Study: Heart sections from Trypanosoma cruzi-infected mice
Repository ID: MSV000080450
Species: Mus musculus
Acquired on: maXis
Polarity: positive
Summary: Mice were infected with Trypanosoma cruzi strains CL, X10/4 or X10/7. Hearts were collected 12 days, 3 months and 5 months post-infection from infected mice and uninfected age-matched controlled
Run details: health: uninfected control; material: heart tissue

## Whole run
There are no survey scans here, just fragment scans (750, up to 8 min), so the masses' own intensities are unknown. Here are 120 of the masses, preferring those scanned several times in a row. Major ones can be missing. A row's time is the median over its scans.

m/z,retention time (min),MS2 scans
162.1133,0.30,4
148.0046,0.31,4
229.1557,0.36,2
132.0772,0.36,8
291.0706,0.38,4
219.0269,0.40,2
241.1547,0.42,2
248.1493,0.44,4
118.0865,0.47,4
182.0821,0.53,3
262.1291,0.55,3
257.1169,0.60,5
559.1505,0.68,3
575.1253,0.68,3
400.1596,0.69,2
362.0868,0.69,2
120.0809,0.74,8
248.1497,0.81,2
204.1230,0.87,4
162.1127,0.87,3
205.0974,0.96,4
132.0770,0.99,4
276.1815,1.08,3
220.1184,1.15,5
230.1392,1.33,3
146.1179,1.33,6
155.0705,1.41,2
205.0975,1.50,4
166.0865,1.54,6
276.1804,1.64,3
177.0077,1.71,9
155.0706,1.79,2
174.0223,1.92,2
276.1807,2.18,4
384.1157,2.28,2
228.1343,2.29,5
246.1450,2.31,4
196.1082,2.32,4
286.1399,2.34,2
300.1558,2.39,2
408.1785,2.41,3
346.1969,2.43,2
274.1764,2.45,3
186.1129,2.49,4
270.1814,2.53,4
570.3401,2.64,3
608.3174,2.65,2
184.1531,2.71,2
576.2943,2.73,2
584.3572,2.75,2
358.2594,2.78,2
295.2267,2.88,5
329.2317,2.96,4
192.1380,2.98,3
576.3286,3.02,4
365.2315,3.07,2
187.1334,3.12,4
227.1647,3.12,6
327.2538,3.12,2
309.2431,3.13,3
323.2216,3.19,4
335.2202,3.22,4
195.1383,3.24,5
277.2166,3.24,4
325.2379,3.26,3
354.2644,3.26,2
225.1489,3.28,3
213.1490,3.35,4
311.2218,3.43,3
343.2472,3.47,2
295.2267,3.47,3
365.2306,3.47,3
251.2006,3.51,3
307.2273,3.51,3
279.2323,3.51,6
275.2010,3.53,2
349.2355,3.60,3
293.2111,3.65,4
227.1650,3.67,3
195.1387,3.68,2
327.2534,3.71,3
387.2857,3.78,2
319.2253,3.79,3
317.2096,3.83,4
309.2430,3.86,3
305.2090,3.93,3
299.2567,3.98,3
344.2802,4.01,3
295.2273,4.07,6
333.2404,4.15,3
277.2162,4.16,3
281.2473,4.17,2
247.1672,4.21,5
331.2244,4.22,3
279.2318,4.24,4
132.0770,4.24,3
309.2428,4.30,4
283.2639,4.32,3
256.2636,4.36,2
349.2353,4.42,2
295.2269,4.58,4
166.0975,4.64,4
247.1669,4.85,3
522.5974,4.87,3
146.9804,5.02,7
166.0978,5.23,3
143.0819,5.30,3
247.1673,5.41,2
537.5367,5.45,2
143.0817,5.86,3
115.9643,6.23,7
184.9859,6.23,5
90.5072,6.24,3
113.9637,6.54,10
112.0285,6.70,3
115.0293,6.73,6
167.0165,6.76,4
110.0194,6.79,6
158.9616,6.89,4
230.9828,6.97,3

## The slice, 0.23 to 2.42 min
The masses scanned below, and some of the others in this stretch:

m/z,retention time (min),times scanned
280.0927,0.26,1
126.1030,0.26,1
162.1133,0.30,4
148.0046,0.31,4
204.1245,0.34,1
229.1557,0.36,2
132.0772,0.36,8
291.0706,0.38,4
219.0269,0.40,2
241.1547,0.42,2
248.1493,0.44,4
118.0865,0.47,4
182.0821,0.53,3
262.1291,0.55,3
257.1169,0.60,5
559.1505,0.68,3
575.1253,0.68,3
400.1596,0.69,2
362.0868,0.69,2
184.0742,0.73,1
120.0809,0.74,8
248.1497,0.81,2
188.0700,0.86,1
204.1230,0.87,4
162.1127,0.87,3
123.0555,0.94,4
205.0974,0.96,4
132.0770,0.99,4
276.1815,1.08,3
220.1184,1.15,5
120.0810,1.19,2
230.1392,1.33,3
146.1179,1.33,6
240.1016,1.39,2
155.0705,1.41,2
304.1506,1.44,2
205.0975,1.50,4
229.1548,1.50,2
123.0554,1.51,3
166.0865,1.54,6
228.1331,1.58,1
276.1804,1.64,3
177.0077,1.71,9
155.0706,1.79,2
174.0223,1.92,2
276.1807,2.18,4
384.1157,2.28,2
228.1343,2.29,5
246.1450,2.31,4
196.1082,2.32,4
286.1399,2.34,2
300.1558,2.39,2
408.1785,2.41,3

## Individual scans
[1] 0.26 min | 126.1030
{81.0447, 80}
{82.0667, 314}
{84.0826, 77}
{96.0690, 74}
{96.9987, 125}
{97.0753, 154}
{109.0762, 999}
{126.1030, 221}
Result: Likely formula C6H11N3 ([M+H]+, ion C6H12N3+).
Possible structures for C6H11N3 [M+H]+ (probability):
- 1-Methylhistamine, Cn1cnc(CCN)c1 0.32
- 3-methylhistamine, Cn1cncc1CCN 0.08
- not listed 0.60
Annotated peaks:
- 81.0447: C4H5N2+ (C2H7N lost)
- 82.0667: C5H8N+ (CH4N2 lost)
- 97.0753: C5H9N2+ (CH3N lost)
- 109.0762: C6H9N2+ (NH3 lost)
- 126.1030: C6H12N3+ precursor

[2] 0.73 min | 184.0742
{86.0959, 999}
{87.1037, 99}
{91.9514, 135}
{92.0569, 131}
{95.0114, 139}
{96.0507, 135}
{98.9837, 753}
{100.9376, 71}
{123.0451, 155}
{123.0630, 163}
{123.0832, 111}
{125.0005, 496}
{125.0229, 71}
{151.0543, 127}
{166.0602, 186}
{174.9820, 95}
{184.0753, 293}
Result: The ion is C5H15NO4P+.
Annotated peaks:
- 86.0959: C5H12N+ (H3PO4 lost)
- 98.9837: H4O4P+ (C5H11N lost)
- 125.0005: C2H6O4P+ (C3H9N lost)
- 184.0753: C5H15NO4P+ precursor

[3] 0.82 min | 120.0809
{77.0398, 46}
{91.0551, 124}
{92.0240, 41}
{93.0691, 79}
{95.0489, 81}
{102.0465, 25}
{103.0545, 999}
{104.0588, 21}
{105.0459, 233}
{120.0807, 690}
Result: The ion is C8H10N+.
Annotated peaks:
- 77.0398: C6H5+ (C2H5N lost)
- 91.0551: C7H7+ (CH3N lost)
- 93.0691: C7H9+ (HCN lost)
- 103.0545: C8H7+ (NH3 lost)
- 120.0807: C8H10N+ precursor

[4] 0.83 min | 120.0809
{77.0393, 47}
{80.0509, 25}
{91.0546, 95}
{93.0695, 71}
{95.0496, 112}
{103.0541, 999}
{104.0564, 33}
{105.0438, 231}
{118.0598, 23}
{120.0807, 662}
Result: The ion is C8H10N+.
Annotated peaks:
- 77.0393: C6H5+ (C2H5N lost)
- 91.0546: C7H7+ (CH3N lost)
- 93.0695: C7H9+ (HCN lost)
- 103.0541: C8H7+ (NH3 lost)
- 120.0807: C8H10N+ precursor

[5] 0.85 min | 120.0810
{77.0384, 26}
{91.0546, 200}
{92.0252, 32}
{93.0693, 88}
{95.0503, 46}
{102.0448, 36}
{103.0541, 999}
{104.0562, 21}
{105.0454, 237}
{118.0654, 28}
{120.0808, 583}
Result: The ion is C8H10N+.
Annotated peaks:
- 91.0546: C7H7+ (CH3N lost)
- 93.0693: C7H9+ (HCN lost)
- 103.0541: C8H7+ (NH3 lost)
- 120.0808: C8H10N+ precursor

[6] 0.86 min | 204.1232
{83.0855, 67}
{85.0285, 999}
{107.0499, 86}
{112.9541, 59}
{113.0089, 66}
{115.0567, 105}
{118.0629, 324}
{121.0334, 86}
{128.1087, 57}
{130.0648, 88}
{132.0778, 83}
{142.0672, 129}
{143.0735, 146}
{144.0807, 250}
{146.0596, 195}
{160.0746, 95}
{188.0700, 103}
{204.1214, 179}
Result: The ion is C9H18NO4+.
Annotated peaks:
- 83.0855: C6H11+ (C3H7NO4 lost)
- 85.0285: C4H5O2+ (C5H13NO2 lost)
- 107.0499: C7H7O+
- 128.1087: C7H14NO+ (C2H4O3 lost)
- 204.1214: C9H18NO4+ precursor

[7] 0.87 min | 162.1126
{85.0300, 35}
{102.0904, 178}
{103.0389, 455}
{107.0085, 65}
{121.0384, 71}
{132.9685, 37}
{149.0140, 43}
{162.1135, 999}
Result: The ion is C7H16NO3+.
Annotated peaks:
- 85.0300: C4H5O2+
- 102.0904: C5H12NO+ (C2H4O2 lost)
- 103.0389: C4H7O3+ (C3H9N lost)
- 162.1135: C7H16NO3+ precursor

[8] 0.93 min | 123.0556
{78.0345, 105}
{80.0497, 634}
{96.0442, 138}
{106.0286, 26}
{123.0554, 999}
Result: Nicotinamide, NC(=O)c1cccnc1; C6H6N2O, [M+H]+. No standard was run.
Possible structures for C6H6N2O [M+H]+ (probability):
- Nicotinamide, NC(=O)c1cccnc1 0.91
- not listed 0.09
Annotated peaks:
- 78.0345: C5H4N+ (CH3NO lost)
- 80.0497: C5H6N+ (HNCO lost)
- 96.0442: C5H6NO+ (HCN lost)
- 106.0286: C6H4NO+ (NH3 lost)
- 123.0554: C6H7N2O+ precursor

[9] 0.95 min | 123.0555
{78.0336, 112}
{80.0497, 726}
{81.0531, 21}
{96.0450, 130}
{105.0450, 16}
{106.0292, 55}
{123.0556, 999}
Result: Nicotinamide, NC(=O)c1cccnc1; C6H6N2O, [M+H]+. No standard was run.
Possible structures for C6H6N2O [M+H]+ (probability):
- Nicotinamide, NC(=O)c1cccnc1 0.91
- not listed 0.09
Annotated peaks:
- 78.0336: C5H4N+ (CH3NO lost)
- 80.0497: C5H6N+ (HNCO lost)
- 96.0450: C5H6NO+ (HCN lost)
- 106.0292: C6H4NO+ (NH3 lost)
- 123.0556: C6H7N2O+ precursor

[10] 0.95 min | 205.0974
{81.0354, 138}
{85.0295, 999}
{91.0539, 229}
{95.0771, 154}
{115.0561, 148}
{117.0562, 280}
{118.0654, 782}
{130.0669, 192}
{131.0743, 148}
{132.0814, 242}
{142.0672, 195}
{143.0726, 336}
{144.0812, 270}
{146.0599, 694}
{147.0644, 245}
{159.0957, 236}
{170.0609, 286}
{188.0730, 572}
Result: The ion is C11H13N2O2+.
Possible structures for C11H12N2O2 [M+H]+ (probability):
- Tryptophan, NC(Cc1c[nH]c2ccccc12)C(=O)O 0.35
- not listed 0.65
Annotated peaks:
- 85.0295: C4H5O2+ (C7H8N2 lost)
- 91.0539: C7H7+ (C4H6N2O2 lost)
- 118.0654: C8H8N+ (C3H5NO2 lost)
- 130.0669: C9H8N+ (C2H5NO2 lost)
- 132.0814: C9H10N+ (C2H3NO2 lost)
- 144.0812: C10H10N+ (CH3NO2 lost)
- 146.0599: C9H8NO+ (C2H5NO lost)
- 170.0609: C11H8NO+ (H2O + NH3 lost)

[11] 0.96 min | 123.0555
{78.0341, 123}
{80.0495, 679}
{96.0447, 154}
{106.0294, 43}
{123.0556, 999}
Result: Nicotinamide, NC(=O)c1cccnc1; C6H6N2O, [M+H]+. No standard was run. Class: Pyridines and derivatives.
Possible structures for C6H6N2O [M+H]+ (probability):
- Nicotinamide, NC(=O)c1cccnc1 0.91
- not listed 0.09
Annotated peaks:
- 78.0341: C5H4N+ (CH3NO lost)
- 80.0495: C5H6N+ (HNCO lost)
- 96.0447: C5H6NO+ (HCN lost)
- 106.0294: C6H4NO+ (NH3 lost)
- 123.0556: C6H7N2O+ precursor

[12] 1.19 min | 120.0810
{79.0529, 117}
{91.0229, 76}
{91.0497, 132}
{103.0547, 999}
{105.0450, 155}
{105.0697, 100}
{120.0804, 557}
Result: The ion is C8H10N+.
Annotated peaks:
- 79.0529: C6H7+ (C2H3N lost)
- 103.0547: C8H7+ (NH3 lost)
- 120.0804: C8H10N+ precursor

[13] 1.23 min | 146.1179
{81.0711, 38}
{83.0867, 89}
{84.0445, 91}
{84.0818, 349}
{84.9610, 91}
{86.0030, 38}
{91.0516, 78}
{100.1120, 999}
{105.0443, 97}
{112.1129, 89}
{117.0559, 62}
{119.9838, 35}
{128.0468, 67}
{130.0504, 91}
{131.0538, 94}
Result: The ion is C7H16NO2+.
Annotated peaks:
- 83.0867: C6H11+ (CH5NO2 lost)
- 84.0445: C4H6NO+
- 84.0818: C5H10N+ (C2H6O2 lost)
- 100.1120: C6H14N+ (CH2O2 lost)

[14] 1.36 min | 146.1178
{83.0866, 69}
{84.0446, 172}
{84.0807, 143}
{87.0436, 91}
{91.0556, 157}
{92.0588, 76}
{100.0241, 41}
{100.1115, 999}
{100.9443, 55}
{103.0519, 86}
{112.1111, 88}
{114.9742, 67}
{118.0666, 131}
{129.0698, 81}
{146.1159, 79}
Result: The ion is C7H16NO2+.
Annotated peaks:
- 83.0866: C6H11+ (CH5NO2 lost)
- 84.0446: C4H6NO+
- 84.0807: C5H10N+ (C2H6O2 lost)
- 87.0436: C4H7O2+ (C3H9N lost)
- 100.1115: C6H14N+ (CH2O2 lost)

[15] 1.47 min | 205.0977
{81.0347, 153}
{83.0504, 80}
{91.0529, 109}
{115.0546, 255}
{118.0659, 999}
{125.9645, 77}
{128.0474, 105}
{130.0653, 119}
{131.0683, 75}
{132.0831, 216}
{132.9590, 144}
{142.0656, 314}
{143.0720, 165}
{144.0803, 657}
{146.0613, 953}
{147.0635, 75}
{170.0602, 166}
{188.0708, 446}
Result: Formula C11H12N2O2, ion [M+H]+. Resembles Tryptophan ([nH]1cc(CC(N)C(=O)O)c2ccccc12) but not peak for peak; possibly an isomer.
Annotated peaks:
- 91.0529: C7H7+ (C4H6N2O2 lost)
- 115.0546: C9H7+ (C2H6N2O2 lost)
- 118.0659: C8H8N+ (C3H5NO2 lost)
- 130.0653: C9H8N+ (C2H5NO2 lost)
- 142.0656: C10H8N+ (CH5NO2 lost)
- 144.0803: C10H10N+ (CH3NO2 lost)
- 146.0613: C9H8NO+ (C2H5NO lost)
- 170.0602: C11H8NO+ (H2O + NH3 lost)
- 188.0708: C11H10NO2+ (NH3 lost)

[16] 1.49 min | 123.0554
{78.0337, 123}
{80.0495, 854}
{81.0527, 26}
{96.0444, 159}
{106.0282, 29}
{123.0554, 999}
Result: Nicotinamide, NC(=O)c1cccnc1; C6H6N2O, [M+H]+. No standard was run. Class: Pyridines and derivatives.
Possible structures for C6H6N2O [M+H]+ (probability):
- Nicotinamide, NC(=O)c1cccnc1 0.91
- not listed 0.09
Annotated peaks:
- 78.0337: C5H4N+ (CH3NO lost)
- 80.0495: C5H6N+ (HNCO lost)
- 96.0444: C5H6NO+ (HCN lost)
- 123.0554: C6H7N2O+ precursor

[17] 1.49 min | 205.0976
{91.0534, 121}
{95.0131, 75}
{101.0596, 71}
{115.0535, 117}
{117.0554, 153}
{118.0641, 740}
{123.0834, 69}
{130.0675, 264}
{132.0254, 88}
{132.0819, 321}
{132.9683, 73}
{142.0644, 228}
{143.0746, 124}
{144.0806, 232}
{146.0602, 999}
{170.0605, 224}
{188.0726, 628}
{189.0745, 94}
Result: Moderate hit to Tryptophan, NC(Cc1c[nH]c2ccccc12)C(=O)O; C11H12N2O2 as [M+H]+. The formula is firmer than the structure.
Annotated peaks:
- 91.0534: C7H7+ (C4H6N2O2 lost)
- 115.0535: C9H7+ (C2H6N2O2 lost)
- 118.0641: C8H8N+ (C3H5NO2 lost)
- 132.0819: C9H10N+ (C2H3NO2 lost)
- 142.0644: C10H8N+ (CH5NO2 lost)
- 144.0806: C10H10N+ (CH3NO2 lost)
- 146.0602: C9H8NO+ (C2H5NO lost)
- 170.0605: C11H8NO+ (H2O + NH3 lost)
- 188.0726: C11H10NO2+ (NH3 lost)

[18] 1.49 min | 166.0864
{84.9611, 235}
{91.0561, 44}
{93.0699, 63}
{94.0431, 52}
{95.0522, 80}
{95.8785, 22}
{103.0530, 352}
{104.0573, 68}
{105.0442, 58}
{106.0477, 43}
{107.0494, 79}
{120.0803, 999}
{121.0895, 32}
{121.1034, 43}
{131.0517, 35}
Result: Phenylalanine, NC(Cc1ccccc1)C(=O)O; C9H11NO2, [M+H]+. No standard was run.
Possible structures for C9H11NO2 [M+H]+ (probability):
- Phenylalanine, NC(Cc1ccccc1)C(=O)O 0.93
- not listed 0.07
Annotated peaks:
- 93.0699: C7H9+ from *Cc1ccccc1
- 103.0530: C8H7+ (CH5NO2 lost)
- 107.0494: C7H7O+ (C2H5NO lost)
- 120.0803: C8H10N+ phenylalanine immonium

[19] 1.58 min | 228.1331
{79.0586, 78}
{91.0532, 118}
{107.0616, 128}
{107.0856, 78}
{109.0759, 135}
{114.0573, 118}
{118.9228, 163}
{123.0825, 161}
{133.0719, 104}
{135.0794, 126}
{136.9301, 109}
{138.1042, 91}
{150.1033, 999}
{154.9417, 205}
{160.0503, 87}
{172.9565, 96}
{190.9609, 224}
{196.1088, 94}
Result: No confident formula. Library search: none.

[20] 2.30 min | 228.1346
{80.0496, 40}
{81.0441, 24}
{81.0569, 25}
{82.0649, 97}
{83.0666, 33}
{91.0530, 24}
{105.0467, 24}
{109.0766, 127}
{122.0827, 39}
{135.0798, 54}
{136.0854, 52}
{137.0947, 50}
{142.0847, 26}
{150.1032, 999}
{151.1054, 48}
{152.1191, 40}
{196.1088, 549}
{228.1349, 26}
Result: Tentative composition C10H18N3O3+. This scan alone may not settle the call.
Annotated peaks:
- 80.0496: C5H6N+ (C5H12N2O3 lost)
- 82.0649: C5H8N+ (C5H10N2O3 lost)
- 109.0766: C6H9N2+ (C4H9NO3 lost)
- 135.0798: C9H11O+ (CH7N3O2 lost)
- 150.1032: C8H12N3+ (C2H6O3 lost)
- 196.1088: C9H14N3O2+ (CH4O lost)
- 228.1349: C10H18N3O3+ precursor

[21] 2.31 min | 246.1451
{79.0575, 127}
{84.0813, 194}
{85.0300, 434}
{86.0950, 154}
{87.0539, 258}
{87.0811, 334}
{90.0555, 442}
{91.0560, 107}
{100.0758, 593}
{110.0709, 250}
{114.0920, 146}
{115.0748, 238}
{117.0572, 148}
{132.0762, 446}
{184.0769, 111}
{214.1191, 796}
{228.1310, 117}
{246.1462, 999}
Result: Precursor loses CH4O to 214.1191. Candidate ion formulas, none certain: C10H20N3O4+, score 0.86. If right, neutral C10H19N3O4, [M+H]+. If C10H20N3O4+: assigned ions: 214.1191 C9H16N3O3+, 132.0762 C4H10N3O2+, 115.0748 C6H11O2+, 114.0920 C6H12NO+, 110.0709 C5H8N3+, 100.0758 C5H10NO+, 90.0555 C3H8NO2+, 87.0811 C5H11O+, 87.0539 C3H7N2O+, 86.0950 C5H12N+, 85.0300 C4H5O2+, 84.0813 C5H10N+. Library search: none.

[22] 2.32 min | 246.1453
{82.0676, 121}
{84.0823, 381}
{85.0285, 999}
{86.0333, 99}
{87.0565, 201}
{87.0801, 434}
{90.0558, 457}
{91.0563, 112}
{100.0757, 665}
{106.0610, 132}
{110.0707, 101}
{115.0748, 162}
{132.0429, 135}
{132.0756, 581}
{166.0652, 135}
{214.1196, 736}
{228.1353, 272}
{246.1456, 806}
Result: Precursor loses H2O to 228.1353, CH4O to 214.1196. Candidate ion formulas, none certain: C10H20N3O4+, score 0.88. If right, neutral C10H19N3O4, [M+H]+. If C10H20N3O4+: fragment formulas: 228.1353 C10H18N3O3+, 214.1196 C9H16N3O3+, 132.0756 C4H10N3O2+, 132.0429 C8H6NO+, 115.0748 C6H11O2+, 110.0707 C5H8N3+, 100.0757 C5H10NO+, 90.0558 C3H8NO2+, 87.0801 C5H11O+, 87.0565 C3H7N2O+, 85.0285 C4H5O2+, 84.0823 C5H10N+. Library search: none.

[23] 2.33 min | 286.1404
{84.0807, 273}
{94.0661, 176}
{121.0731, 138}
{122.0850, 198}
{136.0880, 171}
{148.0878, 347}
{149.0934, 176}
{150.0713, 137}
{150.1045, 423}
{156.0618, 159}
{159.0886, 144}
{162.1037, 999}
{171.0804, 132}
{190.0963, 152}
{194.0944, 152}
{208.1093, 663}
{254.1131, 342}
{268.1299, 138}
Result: Tentatively HC Blue 2, O=[N+]([O-])c1cc(N(CCO)CCO)ccc1NCCO or a related isomer (C12H19N3O5, [M+H]+).
Possible structures for C12H19N3O5 [M+H]+ (probability):
- HC Blue 2, O=[N+]([O-])c1cc(N(CCO)CCO)ccc1NCCO 0.43
- not listed 0.57
Annotated peaks:
- 84.0807: C5H10N+
- 94.0661: C6H8N+ (C6H12N2O5 lost)
- 136.0880: C7H10N3+ (C5H10O5 lost)
- 148.0878: C8H10N3+ (C4H10O5 lost)
- 149.0934: C5H13N2O3+ (C7H7NO2 lost)
- 162.1037: C9H12N3+ (C3H8O5 lost)
- 190.0963: C10H12N3O+
- 208.1093: C10H14N3O2+ (C2H6O3 lost)
- 254.1131: C11H16N3O4+ (CH4O lost)
- 268.1299: C12H18N3O4+ (H2O lost)

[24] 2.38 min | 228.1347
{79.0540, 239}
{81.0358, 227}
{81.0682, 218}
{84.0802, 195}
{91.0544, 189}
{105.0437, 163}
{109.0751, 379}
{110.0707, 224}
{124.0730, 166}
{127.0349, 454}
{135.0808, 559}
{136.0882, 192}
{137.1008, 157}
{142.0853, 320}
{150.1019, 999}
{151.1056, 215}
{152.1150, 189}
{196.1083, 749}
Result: Tentative composition C10H18N3O3+. This scan alone may not settle the call.
Annotated peaks:
- 79.0540: C6H7+ (C4H11N3O3 lost)
- 84.0802: C5H10N+ (C5H8N2O3 lost)
- 91.0544: C7H7+ (C3H11N3O3 lost)
- 105.0437: C6H5N2+
- 109.0751: C6H9N2+ (C4H9NO3 lost)
- 110.0707: C5H8N3+ (C5H10O3 lost)
- 135.0808: C9H11O+ (CH7N3O2 lost)
- 142.0853: C7H12NO2+ (C3H6N2O lost)
- 150.1019: C8H12N3+ (C2H6O3 lost)
- 196.1083: C9H14N3O2+ (CH4O lost)

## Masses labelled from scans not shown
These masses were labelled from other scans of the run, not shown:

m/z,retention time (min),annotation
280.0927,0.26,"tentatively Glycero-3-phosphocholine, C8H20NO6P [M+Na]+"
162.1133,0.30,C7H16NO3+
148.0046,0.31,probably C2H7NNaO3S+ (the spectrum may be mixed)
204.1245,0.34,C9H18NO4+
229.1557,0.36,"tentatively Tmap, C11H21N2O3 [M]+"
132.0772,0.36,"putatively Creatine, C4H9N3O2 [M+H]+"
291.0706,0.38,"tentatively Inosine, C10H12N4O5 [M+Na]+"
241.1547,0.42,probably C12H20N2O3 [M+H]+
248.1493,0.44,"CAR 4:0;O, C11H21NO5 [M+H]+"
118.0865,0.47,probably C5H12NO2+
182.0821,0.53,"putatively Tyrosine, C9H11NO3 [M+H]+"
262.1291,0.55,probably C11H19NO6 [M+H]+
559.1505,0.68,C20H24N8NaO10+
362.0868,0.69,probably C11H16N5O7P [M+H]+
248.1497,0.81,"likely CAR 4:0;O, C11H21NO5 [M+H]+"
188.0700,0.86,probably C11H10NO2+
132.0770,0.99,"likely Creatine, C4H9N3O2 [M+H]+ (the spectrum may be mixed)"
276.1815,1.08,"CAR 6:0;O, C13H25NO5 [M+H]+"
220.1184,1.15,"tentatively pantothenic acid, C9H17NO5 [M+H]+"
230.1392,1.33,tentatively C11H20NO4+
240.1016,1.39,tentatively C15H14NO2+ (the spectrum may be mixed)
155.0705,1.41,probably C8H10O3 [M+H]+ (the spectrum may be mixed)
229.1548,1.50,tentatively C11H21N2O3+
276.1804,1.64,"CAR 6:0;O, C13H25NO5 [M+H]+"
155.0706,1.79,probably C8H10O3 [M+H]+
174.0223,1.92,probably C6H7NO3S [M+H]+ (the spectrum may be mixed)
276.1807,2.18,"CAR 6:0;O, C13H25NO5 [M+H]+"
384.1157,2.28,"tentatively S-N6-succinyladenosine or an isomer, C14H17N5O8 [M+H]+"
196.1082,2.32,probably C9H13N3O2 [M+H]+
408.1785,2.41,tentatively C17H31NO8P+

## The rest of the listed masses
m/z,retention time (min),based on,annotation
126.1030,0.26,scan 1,probably C6H11N3 [M+H]+
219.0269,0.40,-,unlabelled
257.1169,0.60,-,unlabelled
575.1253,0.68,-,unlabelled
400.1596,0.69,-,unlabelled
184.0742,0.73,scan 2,C5H15NO4P+
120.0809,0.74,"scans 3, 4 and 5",C8H10N+
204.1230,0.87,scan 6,C9H18NO4+
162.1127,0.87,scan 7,C7H16NO3+
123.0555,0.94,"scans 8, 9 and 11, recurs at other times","Nicotinamide, C6H6N2O [M+H]+ (perhaps background, or a peak's tail)"
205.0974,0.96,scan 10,C11H13N2O2+
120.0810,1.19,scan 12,C8H10N+
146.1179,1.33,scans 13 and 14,C7H16NO2+
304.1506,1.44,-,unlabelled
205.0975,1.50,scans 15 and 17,"tentatively Tryptophan or an isomer, C11H12N2O2 [M+H]+"
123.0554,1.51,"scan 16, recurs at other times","Nicotinamide, C6H6N2O [M+H]+ (perhaps background, or a peak's tail)"
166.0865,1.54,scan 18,"Phenylalanine, C9H11NO2 [M+H]+"
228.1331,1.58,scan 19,unlabelled
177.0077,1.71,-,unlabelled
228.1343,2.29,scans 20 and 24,tentatively C10H18N3O3+
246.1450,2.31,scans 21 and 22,unlabelled
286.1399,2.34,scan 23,"tentatively HC Blue 2 or an isomer, C12H19N3O5 [M+H]+, usually a lab contaminant"
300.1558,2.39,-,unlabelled